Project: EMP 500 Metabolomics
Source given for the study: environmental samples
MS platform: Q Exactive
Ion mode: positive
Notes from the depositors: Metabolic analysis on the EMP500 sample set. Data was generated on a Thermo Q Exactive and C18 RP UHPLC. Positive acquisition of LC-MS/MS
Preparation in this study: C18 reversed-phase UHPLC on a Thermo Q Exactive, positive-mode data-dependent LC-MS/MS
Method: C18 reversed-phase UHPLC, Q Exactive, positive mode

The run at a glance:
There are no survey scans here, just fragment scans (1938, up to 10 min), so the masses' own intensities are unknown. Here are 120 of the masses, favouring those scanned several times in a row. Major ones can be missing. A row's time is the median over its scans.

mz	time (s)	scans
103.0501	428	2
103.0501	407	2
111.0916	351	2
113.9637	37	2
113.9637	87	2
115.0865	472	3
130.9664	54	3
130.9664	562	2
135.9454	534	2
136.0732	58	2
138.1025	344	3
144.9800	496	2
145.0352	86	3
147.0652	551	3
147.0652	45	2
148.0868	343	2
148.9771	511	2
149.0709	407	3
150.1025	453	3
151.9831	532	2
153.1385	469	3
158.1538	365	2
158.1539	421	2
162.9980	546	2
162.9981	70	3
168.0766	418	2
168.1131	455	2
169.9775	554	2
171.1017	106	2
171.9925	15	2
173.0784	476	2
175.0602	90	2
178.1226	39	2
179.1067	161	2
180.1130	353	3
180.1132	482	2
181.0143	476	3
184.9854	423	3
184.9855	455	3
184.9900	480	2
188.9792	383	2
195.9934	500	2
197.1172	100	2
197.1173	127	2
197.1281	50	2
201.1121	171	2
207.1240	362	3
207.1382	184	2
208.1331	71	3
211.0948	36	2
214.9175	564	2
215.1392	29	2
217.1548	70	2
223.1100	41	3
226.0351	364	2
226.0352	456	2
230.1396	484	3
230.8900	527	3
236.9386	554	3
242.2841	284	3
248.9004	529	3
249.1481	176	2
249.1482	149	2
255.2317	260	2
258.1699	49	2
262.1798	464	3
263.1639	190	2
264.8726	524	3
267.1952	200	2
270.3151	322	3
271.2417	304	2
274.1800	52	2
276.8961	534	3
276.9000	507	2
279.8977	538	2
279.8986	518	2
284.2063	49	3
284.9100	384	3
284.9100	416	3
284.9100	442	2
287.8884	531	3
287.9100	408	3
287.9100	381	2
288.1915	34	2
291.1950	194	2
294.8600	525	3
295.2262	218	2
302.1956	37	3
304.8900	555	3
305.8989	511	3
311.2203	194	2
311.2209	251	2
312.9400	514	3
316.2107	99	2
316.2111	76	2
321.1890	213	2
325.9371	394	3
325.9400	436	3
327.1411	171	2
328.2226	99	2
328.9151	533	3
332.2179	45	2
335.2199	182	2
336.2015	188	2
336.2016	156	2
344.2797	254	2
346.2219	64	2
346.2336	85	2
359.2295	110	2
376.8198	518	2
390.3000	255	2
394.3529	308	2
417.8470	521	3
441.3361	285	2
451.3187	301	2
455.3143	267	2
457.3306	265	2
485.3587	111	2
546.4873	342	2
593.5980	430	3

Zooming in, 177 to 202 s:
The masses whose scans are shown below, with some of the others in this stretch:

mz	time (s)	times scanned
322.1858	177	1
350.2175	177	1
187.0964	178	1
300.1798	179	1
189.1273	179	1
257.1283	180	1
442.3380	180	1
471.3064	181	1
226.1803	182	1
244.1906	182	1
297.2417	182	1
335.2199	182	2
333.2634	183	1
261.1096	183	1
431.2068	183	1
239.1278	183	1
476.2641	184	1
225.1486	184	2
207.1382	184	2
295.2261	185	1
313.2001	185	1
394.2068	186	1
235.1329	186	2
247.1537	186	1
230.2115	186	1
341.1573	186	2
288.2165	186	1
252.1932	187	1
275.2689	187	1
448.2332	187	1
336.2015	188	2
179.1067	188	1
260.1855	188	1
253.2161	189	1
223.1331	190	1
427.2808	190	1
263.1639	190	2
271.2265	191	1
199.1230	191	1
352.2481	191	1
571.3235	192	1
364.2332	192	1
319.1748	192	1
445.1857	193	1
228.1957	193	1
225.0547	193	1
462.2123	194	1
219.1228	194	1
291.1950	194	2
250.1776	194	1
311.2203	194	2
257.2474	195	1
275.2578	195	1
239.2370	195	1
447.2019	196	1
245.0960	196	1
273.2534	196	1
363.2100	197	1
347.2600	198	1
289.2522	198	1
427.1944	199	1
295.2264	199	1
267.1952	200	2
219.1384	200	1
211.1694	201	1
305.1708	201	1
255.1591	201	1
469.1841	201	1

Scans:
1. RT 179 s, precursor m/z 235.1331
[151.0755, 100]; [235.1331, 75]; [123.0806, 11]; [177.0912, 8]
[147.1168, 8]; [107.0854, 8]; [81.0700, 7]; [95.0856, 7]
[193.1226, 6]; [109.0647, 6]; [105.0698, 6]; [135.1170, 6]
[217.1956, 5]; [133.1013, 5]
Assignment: Ion formula C14H19O3+; adduct and structure open. Estimated probability 1.00.
Assigned peaks:
  m/z 81.0700 C6H9+ loss of C8H10O3
  m/z 95.0856 C7H11+ loss of C7H8O3
  m/z 105.0698 C8H9+ loss of C6H10O3
  m/z 107.0854 C8H11+ loss of C6H8O3
  m/z 109.0647 C7H9O+ loss of C7H10O2
  m/z 123.0806 C8H11O+ loss of C6H8O2
  m/z 133.1013 C10H13+ loss of C4H6O3
  m/z 135.1170 C10H15+ loss of C4H4O3
  m/z 147.1168 C11H15+ loss of C3H4O3
  m/z 151.0755 C9H11O2+ loss of C5H8O
  m/z 177.0912 C11H13O2+ loss of C3H6O
  m/z 193.1226 C12H17O2+ loss of C2H2O
  m/z 235.1331 C14H19O3+ precursor

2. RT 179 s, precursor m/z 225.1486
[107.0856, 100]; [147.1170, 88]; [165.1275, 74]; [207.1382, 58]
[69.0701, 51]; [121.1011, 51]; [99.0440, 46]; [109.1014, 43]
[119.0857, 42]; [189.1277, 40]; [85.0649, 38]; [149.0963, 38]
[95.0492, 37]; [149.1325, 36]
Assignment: C13H21O3+; most likely C13H20O3 as [M+H]+. No structure assigned. Estimated probability 0.84.
Assigned peaks:
  m/z 69.0701 C5H9+ loss of C8H12O3
  m/z 85.0649 C5H9O+ loss of C8H12O2
  m/z 95.0492 C6H7O+ loss of C7H14O2
  m/z 99.0440 C5H7O2+ loss of C8H14O
  m/z 107.0856 C8H11+ loss of C5H10O3
  m/z 109.1014 C8H13+ loss of C5H8O3
  m/z 119.0857 C9H11+ loss of C4H10O3
  m/z 121.1011 C9H13+ loss of C4H8O3
  m/z 147.1170 C11H15+ loss of C2H6O3
  m/z 149.0963 C10H13O+ loss of C3H8O2
  m/z 149.1325 C11H17+ loss of C2H4O3
  m/z 165.1275 C11H17O+ loss of C2H4O2
  m/z 189.1277 C13H17O+ loss of 2 H2O
  m/z 207.1382 C13H19O2+ loss of H2O

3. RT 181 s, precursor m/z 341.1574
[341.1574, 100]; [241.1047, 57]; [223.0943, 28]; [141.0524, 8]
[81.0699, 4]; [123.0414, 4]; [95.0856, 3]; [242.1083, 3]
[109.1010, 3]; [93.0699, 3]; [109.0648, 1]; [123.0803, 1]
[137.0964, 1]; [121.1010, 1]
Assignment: C15H26NaO7+; most likely C15H26O7 as [M+Na]+. No structure assigned. Estimated probability 0.94.
Assigned peaks:
  m/z 81.0699 C6H9+
  m/z 93.0699 C7H9+
  m/z 95.0856 C7H11+
  m/z 109.1010 C8H13+
  m/z 123.0414 C5H8NaO2+
  m/z 141.0524 C5H10NaO3+
  m/z 223.0943 C10H16NaO4+ loss of C5H10O3
  m/z 241.1047 C10H18NaO5+ loss of C5H8O2
  m/z 341.1574 C15H26NaO7+ precursor

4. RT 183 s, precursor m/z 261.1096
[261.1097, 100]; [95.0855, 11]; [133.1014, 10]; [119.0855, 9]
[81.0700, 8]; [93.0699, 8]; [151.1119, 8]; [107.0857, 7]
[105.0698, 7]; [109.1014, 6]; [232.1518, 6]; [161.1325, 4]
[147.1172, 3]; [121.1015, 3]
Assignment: Tentative composition C13H18NaO4+. Estimated probability 0.68.
Assigned peaks:
  m/z 81.0700 C6H9+ loss of C7H9NaO4
  m/z 93.0699 C7H9+ loss of C6H9NaO4
  m/z 95.0855 C7H11+ loss of C6H7NaO4
  m/z 105.0698 C8H9+ loss of C5H9NaO4
  m/z 107.0857 C8H11+ loss of C5H7NaO4
  m/z 109.1014 C8H13+ loss of C5H5NaO4
  m/z 119.0855 C9H11+ loss of C4H7NaO4
  m/z 121.1015 C9H13+ loss of C4H5NaO4
  m/z 133.1014 C10H13+ loss of C3H5NaO4
  m/z 147.1172 C11H15+ loss of C2H3NaO4
  m/z 151.1119 C10H15O+ loss of C3H3NaO3
  m/z 261.1097 C13H18NaO4+ precursor

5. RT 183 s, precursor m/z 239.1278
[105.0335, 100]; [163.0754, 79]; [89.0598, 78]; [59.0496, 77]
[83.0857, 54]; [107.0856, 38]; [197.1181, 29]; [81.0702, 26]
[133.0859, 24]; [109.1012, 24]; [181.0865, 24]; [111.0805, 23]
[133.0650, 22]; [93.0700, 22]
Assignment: C13H19O4+; most likely C13H18O4 as [M+H]+. No structure assigned. Estimated probability 0.86.
Assigned peaks:
  m/z 59.0496 C3H7O+ loss of C10H12O3
  m/z 81.0702 C6H9+ loss of C7H10O4
  m/z 83.0857 C6H11+ loss of C7H8O4
  m/z 89.0598 C4H9O2+ loss of C9H10O2
  m/z 93.0700 C7H9+ loss of C6H10O4
  m/z 105.0335 C7H5O+ loss of C6H14O3
  m/z 107.0856 C8H11+ loss of C5H8O4
  m/z 109.1012 C8H13+ loss of C5H6O4
  m/z 111.0805 C7H11O+ loss of C6H8O3
  m/z 133.0650 C9H9O+ loss of C4H10O3
  m/z 133.0859 C6H13O3+ loss of C7H6O
  m/z 163.0754 C10H11O2+ loss of C3H8O2
  m/z 181.0865 C10H13O3+ loss of C3H6O
  m/z 197.1181 C11H17O3+ loss of C2H2O

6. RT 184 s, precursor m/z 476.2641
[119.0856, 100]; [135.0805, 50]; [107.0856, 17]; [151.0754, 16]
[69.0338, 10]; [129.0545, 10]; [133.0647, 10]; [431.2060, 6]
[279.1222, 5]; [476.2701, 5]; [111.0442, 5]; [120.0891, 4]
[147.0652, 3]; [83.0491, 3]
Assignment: Tentative composition C26H38NO7+. Estimated probability 0.61.
Assigned peaks:
  m/z 69.0338 C4H5O+
  m/z 107.0856 C8H11+
  m/z 111.0442 C6H7O2+
  m/z 119.0856 C9H11+
  m/z 129.0545 C6H9O3+
  m/z 133.0647 C9H9O+
  m/z 135.0805 C9H11O+
  m/z 151.0754 C9H11O2+
  m/z 279.1222 C15H19O5+ loss of C11H19NO2
  m/z 431.2060 C24H31O7+ loss of C2H7N
  m/z 476.2701 C26H38NO7+ precursor

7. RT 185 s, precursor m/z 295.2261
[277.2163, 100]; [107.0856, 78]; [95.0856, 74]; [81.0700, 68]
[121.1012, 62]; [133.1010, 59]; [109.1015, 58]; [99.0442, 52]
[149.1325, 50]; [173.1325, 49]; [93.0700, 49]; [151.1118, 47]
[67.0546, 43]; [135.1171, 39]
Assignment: Ion formula C18H31O3+; adduct and structure open. Estimated probability 1.00.
Assigned peaks:
  m/z 67.0546 C5H7+
  m/z 81.0700 C6H9+
  m/z 93.0700 C7H9+
  m/z 95.0856 C7H11+
  m/z 99.0442 C5H7O2+ loss of C13H24O
  m/z 107.0856 C8H11+ loss of C10H20O3
  m/z 109.1015 C8H13+ loss of C10H18O3
  m/z 121.1012 C9H13+ loss of C9H18O3
  m/z 133.1010 C10H13+ loss of C8H18O3
  m/z 135.1171 C10H15+ loss of C8H16O3
  m/z 149.1325 C11H17+ loss of C7H14O3
  m/z 151.1118 C10H15O+ loss of C8H16O2
  m/z 277.2163 C18H29O2+ loss of H2O

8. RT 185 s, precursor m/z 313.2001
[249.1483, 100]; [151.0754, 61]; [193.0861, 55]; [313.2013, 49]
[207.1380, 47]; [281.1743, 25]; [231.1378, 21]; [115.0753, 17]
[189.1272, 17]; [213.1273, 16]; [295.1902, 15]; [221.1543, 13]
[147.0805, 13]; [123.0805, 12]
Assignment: C17H29O5+; most likely C17H28O5 as [M+H]+. No structure assigned. Estimated probability 0.83.
Ranked candidates for C17H28O5 [M+H]+:
  Arteether, CCOC1OC2OC3(C)CCC4C(C)CCC(C1C)C24OO3, p=11%
  methyl 9-(2-methoxy-3,4-dimethyl-5-oxofuran-2-yl)nonanoate, COC(=O)CCCCCCCCC1(OC)OC(=O)C(C)=C1C, p=10%
  not listed, p=79%
Assigned peaks:
  m/z 115.0753 C6H11O2+ loss of C11H18O3
  m/z 123.0805 C8H11O+ loss of C9H18O4
  m/z 147.0805 C10H11O+
  m/z 151.0754 C9H11O2+ loss of C8H18O3
  m/z 207.1380 C13H19O2+ loss of C4H10O3
  m/z 213.1273 C15H17O+
  m/z 221.1543 C14H21O2+ loss of C3H8O3
  m/z 231.1378 C15H19O2+
  m/z 249.1483 C15H21O3+
  m/z 281.1743 C16H25O4+ loss of CH4O
  m/z 295.1902 C17H27O4+ loss of H2O
  m/z 313.2013 C17H29O5+ precursor

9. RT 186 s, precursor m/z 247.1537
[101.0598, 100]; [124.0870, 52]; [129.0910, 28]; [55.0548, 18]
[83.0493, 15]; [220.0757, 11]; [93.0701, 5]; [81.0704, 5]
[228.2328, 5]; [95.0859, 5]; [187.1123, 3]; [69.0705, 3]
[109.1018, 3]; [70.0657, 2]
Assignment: Ion formula C12H23O5+; adduct and structure open. Estimated probability 0.98.
Ranked candidates for C12H22O5 [M+H]+:
  CCOC(=O)CCCCOC(=O)CCCCO (in silico), p=11%
  O=C(O)CCCCCCOC(=O)CCCCO (in silico), p=4%
  not listed, p=85%
Assigned peaks:
  m/z 55.0548 C4H7+ loss of C8H16O5
  m/z 81.0704 C6H9+ loss of C6H14O5
  m/z 83.0493 C5H7O+ loss of C7H16O4
  m/z 93.0701 C7H9+
  m/z 95.0859 C7H11+ loss of C5H12O5
  m/z 101.0598 C5H9O2+ loss of C7H14O3
  m/z 129.0910 C7H13O2+ loss of C5H10O3

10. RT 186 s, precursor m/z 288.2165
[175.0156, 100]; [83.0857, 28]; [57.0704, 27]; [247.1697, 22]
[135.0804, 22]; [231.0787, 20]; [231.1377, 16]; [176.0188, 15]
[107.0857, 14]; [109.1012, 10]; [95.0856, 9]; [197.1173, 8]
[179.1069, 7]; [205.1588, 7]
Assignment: Tentative composition C15H30NO4+. A better scan would help confirm this. Some main peaks are unassigned, so the spectrum may be mixed.

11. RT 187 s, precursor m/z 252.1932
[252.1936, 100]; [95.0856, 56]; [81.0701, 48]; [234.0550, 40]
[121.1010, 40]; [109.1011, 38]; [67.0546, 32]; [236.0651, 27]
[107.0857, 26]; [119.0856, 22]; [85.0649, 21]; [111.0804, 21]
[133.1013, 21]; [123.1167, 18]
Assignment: C13H27NNaO2+; most likely C13H27NO2 as [M+Na]+. No structure assigned. Another ion of the same compound would help confirm this. Estimated probability 0.76.
Assigned peaks:
  m/z 67.0546 C5H7+
  m/z 81.0701 C6H9+
  m/z 85.0649 C5H9O+ loss of C8H18NNaO
  m/z 95.0856 C7H11+
  m/z 107.0857 C8H11+
  m/z 109.1011 C8H13+
  m/z 111.0804 C7H11O+
  m/z 119.0856 C9H11+
  m/z 121.1010 C9H13+
  m/z 123.1167 C9H15+
  m/z 133.1013 C10H13+
  m/z 252.1936 C13H27NNaO2+ precursor

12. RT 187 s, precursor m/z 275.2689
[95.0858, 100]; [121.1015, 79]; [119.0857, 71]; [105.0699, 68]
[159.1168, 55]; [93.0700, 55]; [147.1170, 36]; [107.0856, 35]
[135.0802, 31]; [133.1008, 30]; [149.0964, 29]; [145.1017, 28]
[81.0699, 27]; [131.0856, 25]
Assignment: Tentative composition C15H35N2O2+. Another ion of the same compound would help confirm this. Estimated probability 0.73.
Assigned peaks:
  m/z 81.0699 C6H9+
  m/z 93.0700 C7H9+
  m/z 95.0858 C7H11+
  m/z 105.0699 C8H9+
  m/z 107.0856 C8H11+
  m/z 119.0857 C9H11+
  m/z 121.1015 C9H13+
  m/z 133.1008 C10H13+
  m/z 147.1170 C11H15+

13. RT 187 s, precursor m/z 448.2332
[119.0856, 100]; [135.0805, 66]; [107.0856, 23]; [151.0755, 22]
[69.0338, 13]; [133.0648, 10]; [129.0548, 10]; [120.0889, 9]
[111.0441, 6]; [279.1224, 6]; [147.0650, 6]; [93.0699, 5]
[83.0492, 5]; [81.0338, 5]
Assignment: C24H34NO7+; most likely C24H30O7 as [M+NH4]+. No structure assigned. Estimated probability 0.77.
Assigned peaks:
  m/z 69.0338 C4H5O+
  m/z 81.0338 C5H5O+
  m/z 83.0492 C5H7O+
  m/z 93.0699 C7H9+
  m/z 107.0856 C8H11+
  m/z 111.0441 C6H7O2+
  m/z 119.0856 C9H11+
  m/z 129.0548 C6H9O3+
  m/z 133.0648 C9H9O+
  m/z 135.0805 C9H11O+
  m/z 147.0650 C6H11O4+
  m/z 151.0755 C9H11O2+
  m/z 279.1224 C15H19O5+ loss of C9H15NO2

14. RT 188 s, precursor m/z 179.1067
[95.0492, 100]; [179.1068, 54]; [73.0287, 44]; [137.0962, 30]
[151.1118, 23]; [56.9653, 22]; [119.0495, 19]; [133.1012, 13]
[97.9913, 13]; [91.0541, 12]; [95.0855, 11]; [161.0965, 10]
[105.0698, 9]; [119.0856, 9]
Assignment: Ion formula C11H15O2+; adduct and structure open. Estimated probability 1.00.
Assigned peaks:
  m/z 73.0287 C3H5O2+ loss of C8H10
  m/z 91.0541 C7H7+ loss of C4H8O2
  m/z 95.0492 C6H7O+ loss of C5H8O
  m/z 95.0855 C7H11+ loss of C4H4O2
  m/z 105.0698 C8H9+ loss of C3H6O2
  m/z 119.0495 C8H7O+ loss of C3H8O
  m/z 119.0856 C9H11+ loss of C2H4O2
  m/z 133.1012 C10H13+ loss of CH2O2
  m/z 137.0962 C9H13O+ loss of C2H2O
  m/z 151.1118 C10H15O+ loss of CO
  m/z 161.0965 C11H13O+ loss of H2O
  m/z 179.1068 C11H15O2+ precursor

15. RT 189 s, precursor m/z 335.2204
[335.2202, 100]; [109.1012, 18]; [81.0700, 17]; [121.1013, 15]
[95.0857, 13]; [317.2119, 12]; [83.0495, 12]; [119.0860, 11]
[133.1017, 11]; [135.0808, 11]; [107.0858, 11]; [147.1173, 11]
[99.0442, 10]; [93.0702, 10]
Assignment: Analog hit: 5-(1,2,4a,5-tetramethyl-7-oxo-3,4,8,8a-tetrahydro-2H-naphthalen-1-yl)-3-methylpentanoic acid | CC1=CC(=O)CC2C1(C)CCC(C)C2(C)CCC(C)CC(=O)O | [M+H]+ | delta +13.9793 | +O -H2. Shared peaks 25, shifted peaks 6. Likely C20H30O4, observed as [M+H]+. Treat the relationship as a lead only.
Assigned peaks:
  m/z 81.0700 C6H9+
  m/z 83.0495 C5H7O+
  m/z 93.0702 C7H9+
  m/z 95.0857 C7H11+
  m/z 99.0442 C5H7O2+
  m/z 107.0858 C8H11+
  m/z 109.1012 C8H13+
  m/z 119.0860 C9H11+
  m/z 121.1013 C9H13+
  m/z 133.1017 C10H13+
  m/z 135.0808 C9H11O+
  m/z 147.1173 C11H15+ loss of C9H16O4
  m/z 335.2202 C20H31O4+ precursor

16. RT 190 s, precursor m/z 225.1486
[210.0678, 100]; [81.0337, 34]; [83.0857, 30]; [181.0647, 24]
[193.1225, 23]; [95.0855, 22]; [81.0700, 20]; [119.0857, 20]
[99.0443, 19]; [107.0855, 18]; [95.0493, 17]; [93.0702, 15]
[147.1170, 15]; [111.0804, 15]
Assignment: C13H21O3+; most likely C13H20O3 as [M+H]+. No structure assigned. Estimated probability 0.78. Class: Fatty Acyls.
Ranked candidates for C13H20O3 [M+H]+:
  methyl 8-(furan-2-yl)octanoate, COC(=O)CCCCCCCc1ccco1, p=8%
  not listed, p=92%
Assigned peaks:
  m/z 81.0337 C5H5O+ loss of C8H16O2
  m/z 81.0700 C6H9+ loss of C7H12O3
  m/z 83.0857 C6H11+ loss of C7H10O3
  m/z 93.0702 C7H9+ loss of C6H12O3
  m/z 95.0493 C6H7O+ loss of C7H14O2
  m/z 95.0855 C7H11+ loss of C6H10O3
  m/z 99.0443 C5H7O2+ loss of C8H14O
  m/z 107.0855 C8H11+ loss of C5H10O3
  m/z 111.0804 C7H11O+ loss of C6H10O2
  m/z 119.0857 C9H11+ loss of C4H10O3
  m/z 147.1170 C11H15+ loss of C2H6O3
  m/z 193.1225 C12H17O2+ loss of CH4O

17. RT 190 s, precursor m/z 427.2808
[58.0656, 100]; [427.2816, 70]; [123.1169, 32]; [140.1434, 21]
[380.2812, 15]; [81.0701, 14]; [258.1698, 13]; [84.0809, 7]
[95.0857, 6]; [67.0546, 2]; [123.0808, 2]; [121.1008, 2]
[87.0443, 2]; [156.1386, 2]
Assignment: C22H39N2O6+; most likely C22H38N2O6 as [M+H]+. No structure assigned. Estimated probability 0.75.
Assigned peaks:
  m/z 58.0656 C3H8N+
  m/z 81.0701 C6H9+
  m/z 84.0809 C5H10N+
  m/z 95.0857 C7H11+
  m/z 123.1169 C9H15+
  m/z 140.1434 C9H18N+
  m/z 258.1698 C13H24NO4+ loss of C9H15NO2
  m/z 427.2816 C22H39N2O6+ precursor

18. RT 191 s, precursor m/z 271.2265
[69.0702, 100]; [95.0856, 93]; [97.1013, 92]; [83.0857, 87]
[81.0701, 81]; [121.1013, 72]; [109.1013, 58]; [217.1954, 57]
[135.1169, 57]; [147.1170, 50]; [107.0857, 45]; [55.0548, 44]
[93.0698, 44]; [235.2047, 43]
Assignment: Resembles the [M+H]+ spectrum of Nephrosteranic acid (CCCCCCCCCCCC1OC(=O)C(C)C1C(=O)O, m/z 299.2217); the precursor differs by -CO. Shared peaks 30, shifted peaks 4. That gives C16H30O3 ([M+H]+). The scaffold is a hypothesis.
Assigned peaks:
  m/z 55.0548 C4H7+
  m/z 69.0702 C5H9+
  m/z 81.0701 C6H9+ loss of C10H22O3
  m/z 83.0857 C6H11+ loss of C10H20O3
  m/z 93.0698 C7H9+
  m/z 95.0856 C7H11+ loss of C9H20O3
  m/z 97.1013 C7H13+ loss of C9H18O3
  m/z 107.0857 C8H11+
  m/z 109.1013 C8H13+ loss of C8H18O3
  m/z 121.1013 C9H13+
  m/z 135.1169 C10H15+
  m/z 147.1170 C11H15+
  m/z 217.1954 C16H25+ loss of 3 H2O

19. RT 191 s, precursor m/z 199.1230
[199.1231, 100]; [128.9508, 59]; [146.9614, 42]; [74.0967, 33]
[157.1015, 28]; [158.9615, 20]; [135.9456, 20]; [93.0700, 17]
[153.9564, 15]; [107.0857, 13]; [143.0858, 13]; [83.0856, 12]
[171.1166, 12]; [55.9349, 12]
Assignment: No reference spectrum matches. Formula: undetermined. Fragments with one fitting formula: 171.1166 C13H15+, 157.1015 C12H13+, 143.0858 C11H11+, 107.0857 C8H11+, 93.0700 C7H9+, 83.0856 C6H11+, 74.0967 C4H12N+.

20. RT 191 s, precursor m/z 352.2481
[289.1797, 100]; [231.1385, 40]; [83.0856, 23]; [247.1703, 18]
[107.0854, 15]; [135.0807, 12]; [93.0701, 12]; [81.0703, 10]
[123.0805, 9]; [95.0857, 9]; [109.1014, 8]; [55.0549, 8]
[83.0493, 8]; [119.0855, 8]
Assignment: Tentative composition C20H34NO4+. Estimated probability 0.51.
Assigned peaks:
  m/z 55.0549 C4H7+
  m/z 81.0703 C6H9+
  m/z 83.0493 C5H7O+
  m/z 83.0856 C6H11+
  m/z 93.0701 C7H9+
  m/z 95.0857 C7H11+
  m/z 107.0854 C8H11+
  m/z 109.1014 C8H13+
  m/z 119.0855 C9H11+
  m/z 123.0805 C8H11O+
  m/z 135.0807 C9H11O+
  m/z 247.1703 C16H23O2+ loss of C4H11NO2
  m/z 289.1797 C18H25O3+

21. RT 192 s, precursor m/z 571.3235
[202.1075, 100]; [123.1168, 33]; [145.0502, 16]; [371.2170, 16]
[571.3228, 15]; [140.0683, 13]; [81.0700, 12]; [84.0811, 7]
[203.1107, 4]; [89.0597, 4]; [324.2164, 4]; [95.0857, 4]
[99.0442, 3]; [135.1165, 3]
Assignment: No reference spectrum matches. Formula: undetermined. Fragments with one fitting formula: 123.1168 C9H15+, 84.0811 C5H10N+, 81.0700 C6H9+.

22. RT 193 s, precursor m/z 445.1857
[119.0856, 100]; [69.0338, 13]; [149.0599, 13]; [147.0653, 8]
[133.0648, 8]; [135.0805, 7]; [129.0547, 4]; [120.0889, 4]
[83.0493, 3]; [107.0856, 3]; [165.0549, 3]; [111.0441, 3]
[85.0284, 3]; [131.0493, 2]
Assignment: C24H29O8+; most likely C24H28O8 as [M+H]+. No structure assigned. Estimated probability 0.76.
Assigned peaks:
  m/z 69.0338 C4H5O+
  m/z 119.0856 C9H11+
  m/z 129.0547 C6H9O3+
  m/z 133.0648 C9H9O+
  m/z 135.0805 C9H11O+
  m/z 147.0653 C6H11O4+
  m/z 149.0599 C9H9O2+

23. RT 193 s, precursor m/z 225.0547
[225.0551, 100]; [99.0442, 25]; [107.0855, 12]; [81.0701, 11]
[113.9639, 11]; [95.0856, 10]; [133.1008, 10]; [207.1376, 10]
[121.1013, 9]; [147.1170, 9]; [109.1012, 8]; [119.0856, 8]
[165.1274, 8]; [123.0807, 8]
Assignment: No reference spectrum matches. Formula: undetermined. Fragments with one fitting formula: 99.0442 C5H7O2+.

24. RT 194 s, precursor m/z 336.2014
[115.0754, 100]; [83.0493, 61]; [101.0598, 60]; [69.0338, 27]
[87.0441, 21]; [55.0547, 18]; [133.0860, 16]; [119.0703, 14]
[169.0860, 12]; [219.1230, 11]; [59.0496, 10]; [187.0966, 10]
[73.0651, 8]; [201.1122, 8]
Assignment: This mass peaks at the same time as that of scan 3, and together they fit one molecule, C15H26O7, as [M+Na]+ there and [M+NH4]+ here. That would make the ion C15H30NO7+.
Assigned peaks:
  m/z 55.0547 C4H7+
  m/z 59.0496 C3H7O+
  m/z 69.0338 C4H5O+
  m/z 73.0651 C4H9O+
  m/z 83.0493 C5H7O+
  m/z 87.0441 C4H7O2+
  m/z 101.0598 C5H9O2+
  m/z 115.0754 C6H11O2+
  m/z 119.0703 C5H11O3+
  m/z 133.0860 C6H13O3+
  m/z 169.0860 C9H13O3+
  m/z 187.0966 C9H15O4+ loss of C6H15NO3
  m/z 201.1122 C10H17O4+ loss of C5H13NO3
  m/z 219.1230 C10H19O5+ loss of C5H11NO2

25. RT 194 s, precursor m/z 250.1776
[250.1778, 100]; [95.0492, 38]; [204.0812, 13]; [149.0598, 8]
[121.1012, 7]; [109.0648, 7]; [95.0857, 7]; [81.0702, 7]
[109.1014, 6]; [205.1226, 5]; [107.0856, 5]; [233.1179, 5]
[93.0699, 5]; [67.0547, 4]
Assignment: Tentatively 13-aminotridec-8-enoic acid, NCCCCC=CCCCCCCC(=O)O or a related isomer (C13H25NO2, [M+Na]+). Another ion of the same compound would help confirm this. Estimated probability 0.62.
Assigned peaks:
  m/z 67.0547 C5H7+ loss of C8H18NNaO2
  m/z 81.0702 C6H9+ loss of C7H16NNaO2
  m/z 93.0699 C7H9+
  m/z 95.0492 C6H7O+
  m/z 95.0857 C7H11+ loss of C6H14NNaO2
  m/z 107.0856 C8H11+
  m/z 109.0648 C7H9O+
  m/z 109.1014 C8H13+ loss of C5H12NNaO2
  m/z 121.1012 C9H13+
  m/z 250.1778 C13H25NNaO2+ precursor

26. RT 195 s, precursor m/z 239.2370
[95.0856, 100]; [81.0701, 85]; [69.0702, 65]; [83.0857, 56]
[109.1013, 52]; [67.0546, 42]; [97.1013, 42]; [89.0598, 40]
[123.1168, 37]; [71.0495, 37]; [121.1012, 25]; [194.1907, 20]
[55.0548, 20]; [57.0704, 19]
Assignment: Ion formula C16H31O+; adduct and structure open. Estimated probability 1.00.
Assigned peaks:
  m/z 55.0548 C4H7+ loss of C12H24O
  m/z 57.0704 C4H9+ loss of C12H22O
  m/z 67.0546 C5H7+ loss of C11H24O
  m/z 69.0702 C5H9+ loss of C11H22O
  m/z 71.0495 C4H7O+ loss of C12H24
  m/z 81.0701 C6H9+ loss of C10H22O
  m/z 83.0857 C6H11+ loss of C10H20O
  m/z 95.0856 C7H11+ loss of C9H20O
  m/z 97.1013 C7H13+ loss of C9H18O
  m/z 109.1013 C8H13+ loss of C8H18O
  m/z 121.1012 C9H13+
  m/z 123.1168 C9H15+ loss of C7H16O

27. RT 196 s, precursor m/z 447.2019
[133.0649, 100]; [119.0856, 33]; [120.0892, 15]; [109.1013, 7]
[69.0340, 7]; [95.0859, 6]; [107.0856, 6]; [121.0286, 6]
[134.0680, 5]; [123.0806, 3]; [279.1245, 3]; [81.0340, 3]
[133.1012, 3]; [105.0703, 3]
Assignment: C24H31O8+; most likely C24H30O8 as [M+H]+. No structure assigned. Estimated probability 0.84.
Assigned peaks:
  m/z 69.0340 C4H5O+
  m/z 95.0859 C7H11+
  m/z 107.0856 C8H11+
  m/z 109.1013 C8H13+
  m/z 119.0856 C9H11+
  m/z 121.0286 C7H5O2+
  m/z 133.0649 C9H9O+

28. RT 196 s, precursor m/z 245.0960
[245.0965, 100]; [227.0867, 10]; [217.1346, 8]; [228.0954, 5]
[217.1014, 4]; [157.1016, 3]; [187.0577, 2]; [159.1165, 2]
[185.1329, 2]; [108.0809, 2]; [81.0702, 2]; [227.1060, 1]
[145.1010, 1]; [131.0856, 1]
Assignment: C18H13O+; most likely C18H12O as [M+H]+. No structure assigned.

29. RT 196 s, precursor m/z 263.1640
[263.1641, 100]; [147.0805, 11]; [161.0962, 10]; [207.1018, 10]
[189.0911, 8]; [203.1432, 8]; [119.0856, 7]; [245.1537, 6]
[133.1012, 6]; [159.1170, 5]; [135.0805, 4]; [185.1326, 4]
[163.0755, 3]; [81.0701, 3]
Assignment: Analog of Terrecyclic Acid (C=C1C(=O)CC2C3CCC(C(=O)O)C12CC3(C)C); mass difference +14.0157, +CH2. 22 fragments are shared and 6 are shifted. Likely C16H22O3, observed as [M+H]+. Treat the relationship as a lead only.
Assigned peaks:
  m/z 119.0856 C9H11+ loss of C7H12O3
  m/z 133.1012 C10H13+ loss of C6H10O3
  m/z 147.0805 C10H11O+ loss of C6H12O2
  m/z 159.1170 C12H15+ loss of C4H8O3
  m/z 161.0962 C11H13O+ loss of C5H10O2
  m/z 185.1326 C14H17+ loss of C2H6O3
  m/z 189.0911 C12H13O2+ loss of C4H10O
  m/z 203.1432 C14H19O+ loss of C2H4O2
  m/z 207.1018 C12H15O3+ loss of C4H8
  m/z 245.1537 C16H21O2+ loss of H2O
  m/z 263.1641 C16H23O3+ precursor

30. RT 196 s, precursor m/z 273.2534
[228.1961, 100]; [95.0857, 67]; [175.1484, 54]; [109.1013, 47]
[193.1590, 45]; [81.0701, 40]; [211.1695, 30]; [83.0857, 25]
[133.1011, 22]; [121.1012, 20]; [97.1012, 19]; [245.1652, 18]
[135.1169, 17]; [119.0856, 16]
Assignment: Tentative composition C15H33N2O2+. This spectrum alone may not be enough to confirm it. Estimated probability 0.64.
Assigned peaks:
  m/z 81.0701 C6H9+
  m/z 83.0857 C6H11+ loss of C9H22N2O2
  m/z 95.0857 C7H11+
  m/z 97.1012 C7H13+ loss of C8H20N2O2
  m/z 109.1013 C8H13+
  m/z 119.0856 C9H11+
  m/z 121.1012 C9H13+
  m/z 133.1011 C10H13+
  m/z 135.1169 C10H15+
  m/z 228.1961 C13H26NO2+ loss of C2H7N

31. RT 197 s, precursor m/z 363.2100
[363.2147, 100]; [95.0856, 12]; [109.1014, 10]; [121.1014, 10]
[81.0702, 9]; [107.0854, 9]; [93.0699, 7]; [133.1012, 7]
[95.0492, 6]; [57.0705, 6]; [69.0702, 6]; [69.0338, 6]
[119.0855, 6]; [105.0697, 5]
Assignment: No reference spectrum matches. Formula: undetermined. Fragments with one fitting formula: 133.1012 C10H13+, 121.1014 C9H13+, 119.0855 C9H11+, 109.1014 C8H13+, 107.0854 C8H11+, 105.0697 C8H9+, 95.0856 C7H11+, 95.0492 C6H7O+, 93.0699 C7H9+, 81.0702 C6H9+, 69.0702 C5H9+, 69.0338 C4H5O+, 57.0705 C4H9+.

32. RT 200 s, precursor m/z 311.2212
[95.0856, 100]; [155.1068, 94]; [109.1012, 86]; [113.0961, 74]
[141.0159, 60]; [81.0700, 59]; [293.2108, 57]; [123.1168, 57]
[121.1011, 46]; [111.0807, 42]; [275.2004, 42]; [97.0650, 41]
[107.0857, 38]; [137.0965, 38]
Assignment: Ion formula C18H31O4+; adduct and structure open. Estimated probability 1.00.
Assigned peaks:
  m/z 81.0700 C6H9+
  m/z 95.0856 C7H11+
  m/z 97.0650 C6H9O+
  m/z 107.0857 C8H11+
  m/z 109.1012 C8H13+
  m/z 111.0807 C7H11O+
  m/z 113.0961 C7H13O+ loss of C11H18O3
  m/z 121.1011 C9H13+ loss of C9H18O4
  m/z 123.1168 C9H15+ loss of C9H16O4
  m/z 137.0965 C9H13O+ loss of C9H18O3
  m/z 155.1068 C9H15O2+ loss of C9H16O2
  m/z 275.2004 C18H27O2+ loss of 2 H2O
  m/z 293.2108 C18H29O3+ loss of H2O

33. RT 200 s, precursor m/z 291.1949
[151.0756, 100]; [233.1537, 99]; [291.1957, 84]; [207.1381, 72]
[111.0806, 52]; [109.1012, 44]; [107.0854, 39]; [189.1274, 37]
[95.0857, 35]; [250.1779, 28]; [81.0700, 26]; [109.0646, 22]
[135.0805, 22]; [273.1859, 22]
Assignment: Ion formula C18H27O3+; adduct and structure open. Estimated probability 0.99.
Assigned peaks:
  m/z 81.0700 C6H9+
  m/z 95.0857 C7H11+ loss of C11H16O3
  m/z 107.0854 C8H11+ loss of C10H16O3
  m/z 109.0646 C7H9O+ loss of C11H18O2
  m/z 109.1012 C8H13+ loss of C10H14O3
  m/z 111.0806 C7H11O+ loss of C11H16O2
  m/z 135.0805 C9H11O+ loss of C9H16O2
  m/z 151.0756 C9H11O2+ loss of C9H16O
  m/z 189.1274 C13H17O+ loss of C5H10O2
  m/z 207.1381 C13H19O2+ loss of C5H8O
  m/z 233.1537 C15H21O2+ loss of C3H6O
  m/z 273.1859 C18H25O2+ loss of H2O
  m/z 291.1957 C18H27O3+ precursor

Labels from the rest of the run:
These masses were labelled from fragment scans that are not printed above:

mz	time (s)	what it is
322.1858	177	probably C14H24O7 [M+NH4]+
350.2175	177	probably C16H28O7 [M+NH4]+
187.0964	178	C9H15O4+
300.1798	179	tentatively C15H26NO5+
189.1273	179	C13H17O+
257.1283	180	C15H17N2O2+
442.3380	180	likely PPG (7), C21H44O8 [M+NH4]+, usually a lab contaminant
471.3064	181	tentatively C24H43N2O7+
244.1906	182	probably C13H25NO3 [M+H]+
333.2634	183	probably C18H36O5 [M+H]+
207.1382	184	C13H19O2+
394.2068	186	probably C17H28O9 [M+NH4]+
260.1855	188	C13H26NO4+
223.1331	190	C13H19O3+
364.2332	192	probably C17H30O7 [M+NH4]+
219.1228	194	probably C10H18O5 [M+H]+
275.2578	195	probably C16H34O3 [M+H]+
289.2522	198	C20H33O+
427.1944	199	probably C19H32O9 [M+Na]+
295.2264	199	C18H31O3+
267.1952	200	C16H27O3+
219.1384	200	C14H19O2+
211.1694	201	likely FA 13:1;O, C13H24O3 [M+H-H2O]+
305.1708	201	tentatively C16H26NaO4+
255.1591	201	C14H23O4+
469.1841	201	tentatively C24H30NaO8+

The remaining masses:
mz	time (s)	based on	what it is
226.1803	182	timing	probably [M+H-H2O]+ of the molecule that gives 244.1906 (C13H25NO3)
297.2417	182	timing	probably [M+H-2H2O]+ of the molecule that gives 333.2634 (C18H36O5)
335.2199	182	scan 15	probably C20H30O4 [M+H]+
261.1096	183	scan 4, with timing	probably [M+Na]+ of the molecule that gives 239.1278 (C13H18O4)
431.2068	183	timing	probably [M+H]+ of the molecule that gives 448.2332 (C24H30O7)
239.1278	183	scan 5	probably C13H18O4 [M+H]+
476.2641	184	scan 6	tentatively C26H38NO7+
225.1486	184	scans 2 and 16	probably C13H20O3 [M+H]+
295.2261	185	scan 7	C18H31O3+
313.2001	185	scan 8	probably C17H28O5 [M+H]+
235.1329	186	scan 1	C14H19O3+
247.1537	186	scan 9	C12H23O5+
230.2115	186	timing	probably [M+H]+ of the molecule that gives 252.1932 (C13H27NO2)
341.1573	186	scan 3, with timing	probably [M+Na]+ of the molecule that gives 336.2015 (C15H26O7)
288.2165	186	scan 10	tentatively C15H30NO4+ (the spectrum may be mixed)
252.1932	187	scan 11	probably C13H27NO2 [M+Na]+
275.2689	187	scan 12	tentatively C15H35N2O2+
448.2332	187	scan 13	probably C24H30O7 [M+NH4]+
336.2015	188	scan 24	probably C15H26O7 [M+NH4]+
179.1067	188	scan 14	C11H15O2+
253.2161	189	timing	probably [M+H-H2O]+ of the molecule that gives 271.2265 (C16H30O3)
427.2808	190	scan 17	probably C22H38N2O6 [M+H]+
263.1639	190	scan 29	probably C16H22O3 [M+H]+
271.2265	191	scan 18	probably C16H30O3 [M+H]+
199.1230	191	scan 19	unknown
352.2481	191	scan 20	tentatively C20H34NO4+
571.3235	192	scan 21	unknown
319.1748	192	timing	probably [M+H]+ of the molecule that gives 336.2015 (C15H26O7)
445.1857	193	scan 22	probably C24H28O8 [M+H]+
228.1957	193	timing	probably [M+H]+ of the molecule that gives 250.1776 (tentatively 13-aminotridec-8-enoic acid or an isomer)
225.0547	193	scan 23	unknown
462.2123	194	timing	probably [M+NH4]+ of the molecule that gives 445.1857 (C24H28O8)
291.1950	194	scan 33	C18H27O3+
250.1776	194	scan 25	tentatively 13-aminotridec-8-enoic acid or an isomer, C13H25NO2 [M+Na]+
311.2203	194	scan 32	C18H31O4+
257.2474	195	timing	probably [M+H-H2O]+ of the molecule that gives 275.2578 (C16H34O3)
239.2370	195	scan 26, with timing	probably [M+H-2H2O]+ of the molecule that gives 275.2578 (C16H34O3)
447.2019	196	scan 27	probably C24H30O8 [M+H]+
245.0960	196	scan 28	probably C18H12O [M+H]+
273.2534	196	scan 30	tentatively C15H33N2O2+
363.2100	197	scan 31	unknown
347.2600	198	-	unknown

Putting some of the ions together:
- At 182 s, 2 masses probably come from one molecule, C13H25NO3: 244.1906 [M+H]+ and 226.1803 [M+H-H2O]+.
- At 183 s, 2 masses probably come from one molecule, C18H36O5: 333.2634 [M+H]+ and 297.2417 [M+H-2H2O]+.
- At 183 s, 2 masses probably come from one molecule, C13H18O4: 239.1278 [M+H]+ and 261.1096 [M+Na]+.
- At 187 s, 2 masses probably come from one molecule, C13H27NO2: 252.1932 [M+Na]+ and 230.2115 [M+H]+.
- At 187 s, 2 masses probably come from one molecule, C24H30O7: 448.2332 [M+NH4]+ and 431.2068 [M+H]+.
- At 188 s, 3 masses probably come from one molecule, C15H26O7: 336.2015 [M+NH4]+, 319.1748 [M+H]+ and 341.1573 [M+Na]+.
- At 191 s, 2 masses probably come from one molecule, C16H30O3: 271.2265 [M+H]+ and 253.2161 [M+H-H2O]+.
- At 193 s, 2 masses probably come from one molecule, C24H28O8: 445.1857 [M+H]+ and 462.2123 [M+NH4]+.
- At 194 s, 2 masses probably come from one molecule, tentatively 13-aminotridec-8-enoic acid or an isomer (C13H25NO2): 250.1776 [M+Na]+ and 228.1957 [M+H]+.
- At 195 s, 3 masses probably come from one molecule, C16H34O3: 275.2578 [M+H]+, 257.2474 [M+H-H2O]+ and 239.2370 [M+H-2H2O]+.